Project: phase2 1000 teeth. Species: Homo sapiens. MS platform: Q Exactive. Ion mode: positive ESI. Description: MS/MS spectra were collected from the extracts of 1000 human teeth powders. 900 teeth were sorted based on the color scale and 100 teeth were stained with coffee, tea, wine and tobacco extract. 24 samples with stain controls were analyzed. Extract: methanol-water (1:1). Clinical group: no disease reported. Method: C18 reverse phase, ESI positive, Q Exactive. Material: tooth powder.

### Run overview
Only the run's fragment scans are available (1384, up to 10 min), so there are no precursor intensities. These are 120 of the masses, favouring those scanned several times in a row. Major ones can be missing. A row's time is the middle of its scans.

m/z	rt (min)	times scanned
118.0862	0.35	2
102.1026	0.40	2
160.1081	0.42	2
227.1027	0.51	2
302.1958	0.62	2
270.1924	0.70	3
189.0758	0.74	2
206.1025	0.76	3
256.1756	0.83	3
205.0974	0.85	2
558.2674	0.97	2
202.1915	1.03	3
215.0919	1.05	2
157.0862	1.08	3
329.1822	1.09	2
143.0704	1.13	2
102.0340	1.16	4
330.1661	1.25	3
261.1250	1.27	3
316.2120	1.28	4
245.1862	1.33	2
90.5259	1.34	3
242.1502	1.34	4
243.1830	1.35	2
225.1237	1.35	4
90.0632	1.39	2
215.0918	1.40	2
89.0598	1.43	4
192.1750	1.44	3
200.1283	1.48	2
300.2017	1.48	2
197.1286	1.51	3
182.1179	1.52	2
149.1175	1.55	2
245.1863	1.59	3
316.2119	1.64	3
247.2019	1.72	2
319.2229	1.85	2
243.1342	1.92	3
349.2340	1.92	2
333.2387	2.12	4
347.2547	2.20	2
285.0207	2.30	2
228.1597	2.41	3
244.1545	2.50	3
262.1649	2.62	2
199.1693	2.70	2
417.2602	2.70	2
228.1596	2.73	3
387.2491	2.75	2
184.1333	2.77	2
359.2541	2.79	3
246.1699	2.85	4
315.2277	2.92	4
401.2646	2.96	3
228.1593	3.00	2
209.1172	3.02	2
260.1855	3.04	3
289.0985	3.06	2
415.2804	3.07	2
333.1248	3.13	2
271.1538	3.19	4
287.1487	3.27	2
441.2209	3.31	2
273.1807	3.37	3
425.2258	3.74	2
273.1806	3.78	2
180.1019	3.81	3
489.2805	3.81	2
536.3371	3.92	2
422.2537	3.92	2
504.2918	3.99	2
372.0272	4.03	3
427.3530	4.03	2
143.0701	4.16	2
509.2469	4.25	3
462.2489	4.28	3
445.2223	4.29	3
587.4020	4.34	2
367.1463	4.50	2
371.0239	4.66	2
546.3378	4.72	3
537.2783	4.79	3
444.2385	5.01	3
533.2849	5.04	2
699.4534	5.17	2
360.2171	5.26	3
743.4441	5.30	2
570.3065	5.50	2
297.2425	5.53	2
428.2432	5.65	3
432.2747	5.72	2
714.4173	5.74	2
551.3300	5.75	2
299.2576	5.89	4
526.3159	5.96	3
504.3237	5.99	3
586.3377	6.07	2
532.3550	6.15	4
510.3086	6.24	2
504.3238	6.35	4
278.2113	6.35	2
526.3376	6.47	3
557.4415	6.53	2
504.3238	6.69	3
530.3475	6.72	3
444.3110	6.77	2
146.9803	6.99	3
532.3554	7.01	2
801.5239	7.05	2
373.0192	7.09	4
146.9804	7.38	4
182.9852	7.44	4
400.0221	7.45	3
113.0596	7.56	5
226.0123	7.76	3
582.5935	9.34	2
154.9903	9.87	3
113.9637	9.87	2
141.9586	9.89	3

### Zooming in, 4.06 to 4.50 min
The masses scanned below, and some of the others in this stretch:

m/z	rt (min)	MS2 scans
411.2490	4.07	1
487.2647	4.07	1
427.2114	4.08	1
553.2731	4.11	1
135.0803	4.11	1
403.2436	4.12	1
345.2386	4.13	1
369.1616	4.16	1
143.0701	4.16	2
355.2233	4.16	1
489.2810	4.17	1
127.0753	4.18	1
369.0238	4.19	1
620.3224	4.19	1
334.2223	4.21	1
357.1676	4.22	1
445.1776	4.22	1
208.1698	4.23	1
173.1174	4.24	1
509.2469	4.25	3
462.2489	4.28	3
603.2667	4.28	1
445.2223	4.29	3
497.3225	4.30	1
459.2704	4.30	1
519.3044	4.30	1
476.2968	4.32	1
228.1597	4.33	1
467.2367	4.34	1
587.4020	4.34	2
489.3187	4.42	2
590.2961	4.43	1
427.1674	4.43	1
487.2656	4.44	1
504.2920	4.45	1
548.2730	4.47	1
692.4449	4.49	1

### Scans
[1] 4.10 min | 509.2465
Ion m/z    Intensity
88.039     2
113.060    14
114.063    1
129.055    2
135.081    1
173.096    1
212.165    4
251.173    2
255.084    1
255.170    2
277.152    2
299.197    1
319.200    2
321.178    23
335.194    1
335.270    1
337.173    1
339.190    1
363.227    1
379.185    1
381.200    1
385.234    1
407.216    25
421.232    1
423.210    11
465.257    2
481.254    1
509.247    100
Ion C23H38N2NaO9+, likely [M+Na]+ of C23H38N2O9; structure open.
Peaks:
  m/z 509.247 C23H38N2NaO9+ (precursor)
  m/z 465.257 C22H38N2NaO7+ (CO2 lost)
  m/z 423.210 C19H32N2NaO7+ (C4H6O2 lost)
  m/z 407.216 C19H32N2NaO6+
  m/z 381.200 C17H30N2NaO6+
  m/z 321.178 C15H26N2NaO4+
  m/z 319.200 C16H28N2NaO3+
  m/z 277.152 C13H22N2NaO3+
  m/z 255.170 C13H23N2O3+
  m/z 251.173 C12H24N2NaO2+
  m/z 212.165 C12H22NO2+
  m/z 129.055 C6H9O3+
  m/z 113.060 C6H9O2+
  m/z 88.039 C3H6NO2+

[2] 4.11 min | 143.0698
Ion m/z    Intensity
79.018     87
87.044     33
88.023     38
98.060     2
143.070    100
Composition C7H11O3+; not identified further. May be an in-source fragment.
Peaks:
  m/z 143.070 C7H11O3+ (precursor)
  m/z 87.044 C4H7O2+ (C3H4O lost)
  m/z 79.018 C5H3O+

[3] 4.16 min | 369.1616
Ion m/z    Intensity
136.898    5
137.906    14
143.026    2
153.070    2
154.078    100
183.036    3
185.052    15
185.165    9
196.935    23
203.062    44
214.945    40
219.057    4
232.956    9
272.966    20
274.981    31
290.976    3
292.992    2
Ion C22H26O3P+, likely [M+H]+ of C22H25O3P; structure open. This scan alone may not settle the call.
Peaks:
  m/z 154.078 C12H10+•

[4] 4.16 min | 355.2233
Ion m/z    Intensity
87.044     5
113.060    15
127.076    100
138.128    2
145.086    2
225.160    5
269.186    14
Ranked ion formulas (unconfirmed): C18H31N2O5+ 0.84. If right, neutral C18H30N2O5, [M+H]+. Assuming C18H31N2O5+: peaks explained: 269.186 C14H25N2O3+, 225.160 C12H21N2O2+, 127.076 C7H11O2+, 113.060 C6H9O2+, 87.044 C4H7O2+.

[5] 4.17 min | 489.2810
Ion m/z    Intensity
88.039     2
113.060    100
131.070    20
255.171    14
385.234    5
Best ion formula, uncertain: C23H41N2O9+. This ion alone may not settle the call.
Peaks:
  m/z 385.234 C19H33N2O6+
  m/z 255.171 C13H23N2O3+
  m/z 131.070 C6H11O3+
  m/z 113.060 C6H9O2+

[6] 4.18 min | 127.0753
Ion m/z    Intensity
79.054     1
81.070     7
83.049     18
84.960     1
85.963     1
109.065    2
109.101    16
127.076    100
Composition C7H11O2+; not identified further.
Peaks:
  m/z 127.076 C7H11O2+ (precursor)
  m/z 109.065 C7H9O+ (H2O lost)
  m/z 83.049 C5H7O+ (C2H4O lost)
  m/z 81.070 C6H9+ (CH2O2 lost)
Ranked candidates for C7H10O2 [M+H]+:
  5-methyl-3-oxohex-4-enal, CC(C)=CC(=O)CC=O (0.08)
  ethenyl 3-methylbut-2-enoate, C=COC(=O)C=C(C)C (0.08)
  other (0.84)

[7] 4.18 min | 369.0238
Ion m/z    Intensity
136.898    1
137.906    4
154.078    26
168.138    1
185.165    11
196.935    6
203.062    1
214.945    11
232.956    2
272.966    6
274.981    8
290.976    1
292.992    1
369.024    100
Likely inorganic or metal-containing ion.

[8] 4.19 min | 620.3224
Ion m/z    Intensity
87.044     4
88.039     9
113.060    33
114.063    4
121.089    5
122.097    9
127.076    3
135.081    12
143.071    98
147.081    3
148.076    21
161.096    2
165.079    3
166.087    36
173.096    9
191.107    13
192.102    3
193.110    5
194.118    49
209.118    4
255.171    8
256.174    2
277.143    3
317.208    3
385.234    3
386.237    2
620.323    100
Best ion formula, uncertain: C36H46NO8+.
Peaks:
  m/z 620.323 C36H46NO8+ (precursor)
  m/z 209.118 C12H17O3+
  m/z 194.118 C11H16NO2+
  m/z 191.107 C12H15O2+
  m/z 173.096 C12H13O+
  m/z 166.087 C9H12NO2+
  m/z 148.076 C9H10NO+
  m/z 143.071 C7H11O3+
  m/z 135.081 C9H11O+
  m/z 122.097 C8H12N+
  m/z 113.060 C6H9O2+
  m/z 88.039 C3H6NO2+
  m/z 87.044 C4H7O2+

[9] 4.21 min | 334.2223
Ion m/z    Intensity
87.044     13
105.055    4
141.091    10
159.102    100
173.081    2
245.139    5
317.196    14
Best ion formula, uncertain: C16H32NO6+.
Peaks:
  m/z 317.196 C16H29O6+ (NH3 lost)
  m/z 245.139 C12H21O5+ (C4H11NO lost)
  m/z 159.102 C8H15O3+
  m/z 141.091 C8H13O2+
  m/z 87.044 C4H7O2+

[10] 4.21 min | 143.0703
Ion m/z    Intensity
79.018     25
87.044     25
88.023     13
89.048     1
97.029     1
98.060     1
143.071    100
Composition C7H11O3+; not identified further. May be an in-source fragment.
Peaks:
  m/z 143.071 C7H11O3+ (precursor)
  m/z 87.044 C4H7O2+ (C3H4O lost)
  m/z 79.018 C5H3O+

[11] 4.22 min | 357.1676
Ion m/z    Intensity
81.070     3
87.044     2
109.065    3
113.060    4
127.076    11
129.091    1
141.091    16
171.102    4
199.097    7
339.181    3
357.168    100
Best ion formula, uncertain: C19H26NaO5+. This ion alone may not settle the call.
Peaks:
  m/z 357.168 C19H26NaO5+ (precursor)
  m/z 199.097 C10H15O4+
  m/z 171.102 C9H15O3+
  m/z 141.091 C8H13O2+
  m/z 127.076 C7H11O2+
  m/z 113.060 C6H9O2+
  m/z 109.065 C7H9O+
  m/z 87.044 C4H7O2+
  m/z 81.070 C6H9+

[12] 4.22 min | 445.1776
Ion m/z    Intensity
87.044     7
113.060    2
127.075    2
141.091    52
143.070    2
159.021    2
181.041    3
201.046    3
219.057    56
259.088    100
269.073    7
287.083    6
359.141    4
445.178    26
Fragments with one fitting formula: 141.091 C8H13O2+, 87.044 C4H7O2+. Ranked ion formulas (unconfirmed): C24H30O6P+ 0.25.

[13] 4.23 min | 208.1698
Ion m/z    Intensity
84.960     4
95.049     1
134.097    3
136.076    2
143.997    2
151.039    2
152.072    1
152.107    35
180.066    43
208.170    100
Best ion formula, uncertain: C13H22NO+.

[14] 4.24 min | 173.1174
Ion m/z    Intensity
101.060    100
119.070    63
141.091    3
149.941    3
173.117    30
Composition C9H17O3+; not identified further.
Peaks:
  m/z 173.117 C9H17O3+ (precursor)
  m/z 119.070 C5H11O3+ (C4H6 lost)
  m/z 101.060 C5H9O2+ (C4H8O lost)

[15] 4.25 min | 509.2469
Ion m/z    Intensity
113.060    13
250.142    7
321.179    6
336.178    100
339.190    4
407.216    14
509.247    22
Ion C23H38N2NaO9+, likely [M+Na]+ of C23H38N2O9; structure open. This scan alone may not settle the call.
Peaks:
  m/z 509.247 C23H38N2NaO9+ (precursor)
  m/z 407.216 C19H32N2NaO6+
  m/z 336.178 C16H27NNaO5+
  m/z 321.179 C15H26N2NaO4+
  m/z 250.142 C12H21NNaO3+
  m/z 113.060 C6H9O2+

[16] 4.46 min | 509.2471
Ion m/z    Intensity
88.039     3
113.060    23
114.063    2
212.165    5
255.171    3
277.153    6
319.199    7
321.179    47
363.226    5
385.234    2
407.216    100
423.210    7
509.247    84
Ion C23H38N2NaO9+, likely [M+Na]+ of C23H38N2O9; structure open. Class: Carboxylic acids and derivatives.
Peaks:
  m/z 509.247 C23H38N2NaO9+ (precursor)
  m/z 423.210 C19H32N2NaO7+ (C4H6O2 lost)
  m/z 363.226 C18H32N2NaO4+
  m/z 321.179 C15H26N2NaO4+
  m/z 319.199 C16H28N2NaO3+
  m/z 277.153 C13H22N2NaO3+
  m/z 212.165 C12H22NO2+
  m/z 113.060 C6H9O2+

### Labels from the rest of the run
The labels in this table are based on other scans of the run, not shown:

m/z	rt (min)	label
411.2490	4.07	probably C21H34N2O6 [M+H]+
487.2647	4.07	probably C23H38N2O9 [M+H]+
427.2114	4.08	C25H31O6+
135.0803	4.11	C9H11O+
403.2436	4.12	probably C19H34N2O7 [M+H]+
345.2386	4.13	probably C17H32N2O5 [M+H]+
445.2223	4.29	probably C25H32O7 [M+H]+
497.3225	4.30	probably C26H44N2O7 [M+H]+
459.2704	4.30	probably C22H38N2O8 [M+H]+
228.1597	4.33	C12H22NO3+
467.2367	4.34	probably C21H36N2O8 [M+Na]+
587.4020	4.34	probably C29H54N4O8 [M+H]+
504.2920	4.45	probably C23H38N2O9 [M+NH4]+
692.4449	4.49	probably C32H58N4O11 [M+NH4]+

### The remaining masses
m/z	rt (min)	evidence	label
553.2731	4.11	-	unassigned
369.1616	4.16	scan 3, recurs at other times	probably C22H25O3P [M+H]+ (perhaps background, or a peak's tail)
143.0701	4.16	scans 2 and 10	C7H11O3+
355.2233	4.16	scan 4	unassigned
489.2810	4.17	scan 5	tentatively C23H41N2O9+
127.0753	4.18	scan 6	C7H11O2+
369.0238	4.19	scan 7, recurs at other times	probably an inorganic or metal-containing ion (perhaps background, or a peak's tail)
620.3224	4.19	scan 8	tentatively C36H46NO8+
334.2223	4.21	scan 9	tentatively C16H32NO6+
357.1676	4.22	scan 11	tentatively C19H26NaO5+
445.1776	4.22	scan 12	unassigned
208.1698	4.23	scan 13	tentatively C13H22NO+
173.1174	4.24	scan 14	C9H17O3+
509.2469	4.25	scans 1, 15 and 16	probably C23H38N2O9 [M+Na]+
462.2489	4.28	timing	probably [M+NH4]+ of the molecule that gives 445.2223 (C25H32O7)
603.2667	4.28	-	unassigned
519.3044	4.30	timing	probably [M+Na]+ of the molecule that gives 497.3225 (C26H44N2O7)
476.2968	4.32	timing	probably [M+NH4]+ of the molecule that gives 459.2704 (C22H38N2O8)
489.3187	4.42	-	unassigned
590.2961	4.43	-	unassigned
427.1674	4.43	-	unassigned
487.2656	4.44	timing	probably [M+H]+ of the molecule that gives 504.2920 (C23H38N2O9)
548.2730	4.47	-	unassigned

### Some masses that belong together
- At 4.29 min, 2 masses probably come from one molecule, C25H32O7: 445.2223 [M+H]+ and 462.2489 [M+NH4]+.
- At 4.30 min, 2 masses probably come from one molecule, C26H44N2O7: 497.3225 [M+H]+ and 519.3044 [M+Na]+.
- At 4.30 min, 2 masses probably come from one molecule, C22H38N2O8: 459.2704 [M+H]+ and 476.2968 [M+NH4]+.
- At 4.45 min, 2 masses probably come from one molecule, C23H38N2O9: 504.2920 [M+NH4]+ and 487.2656 [M+H]+.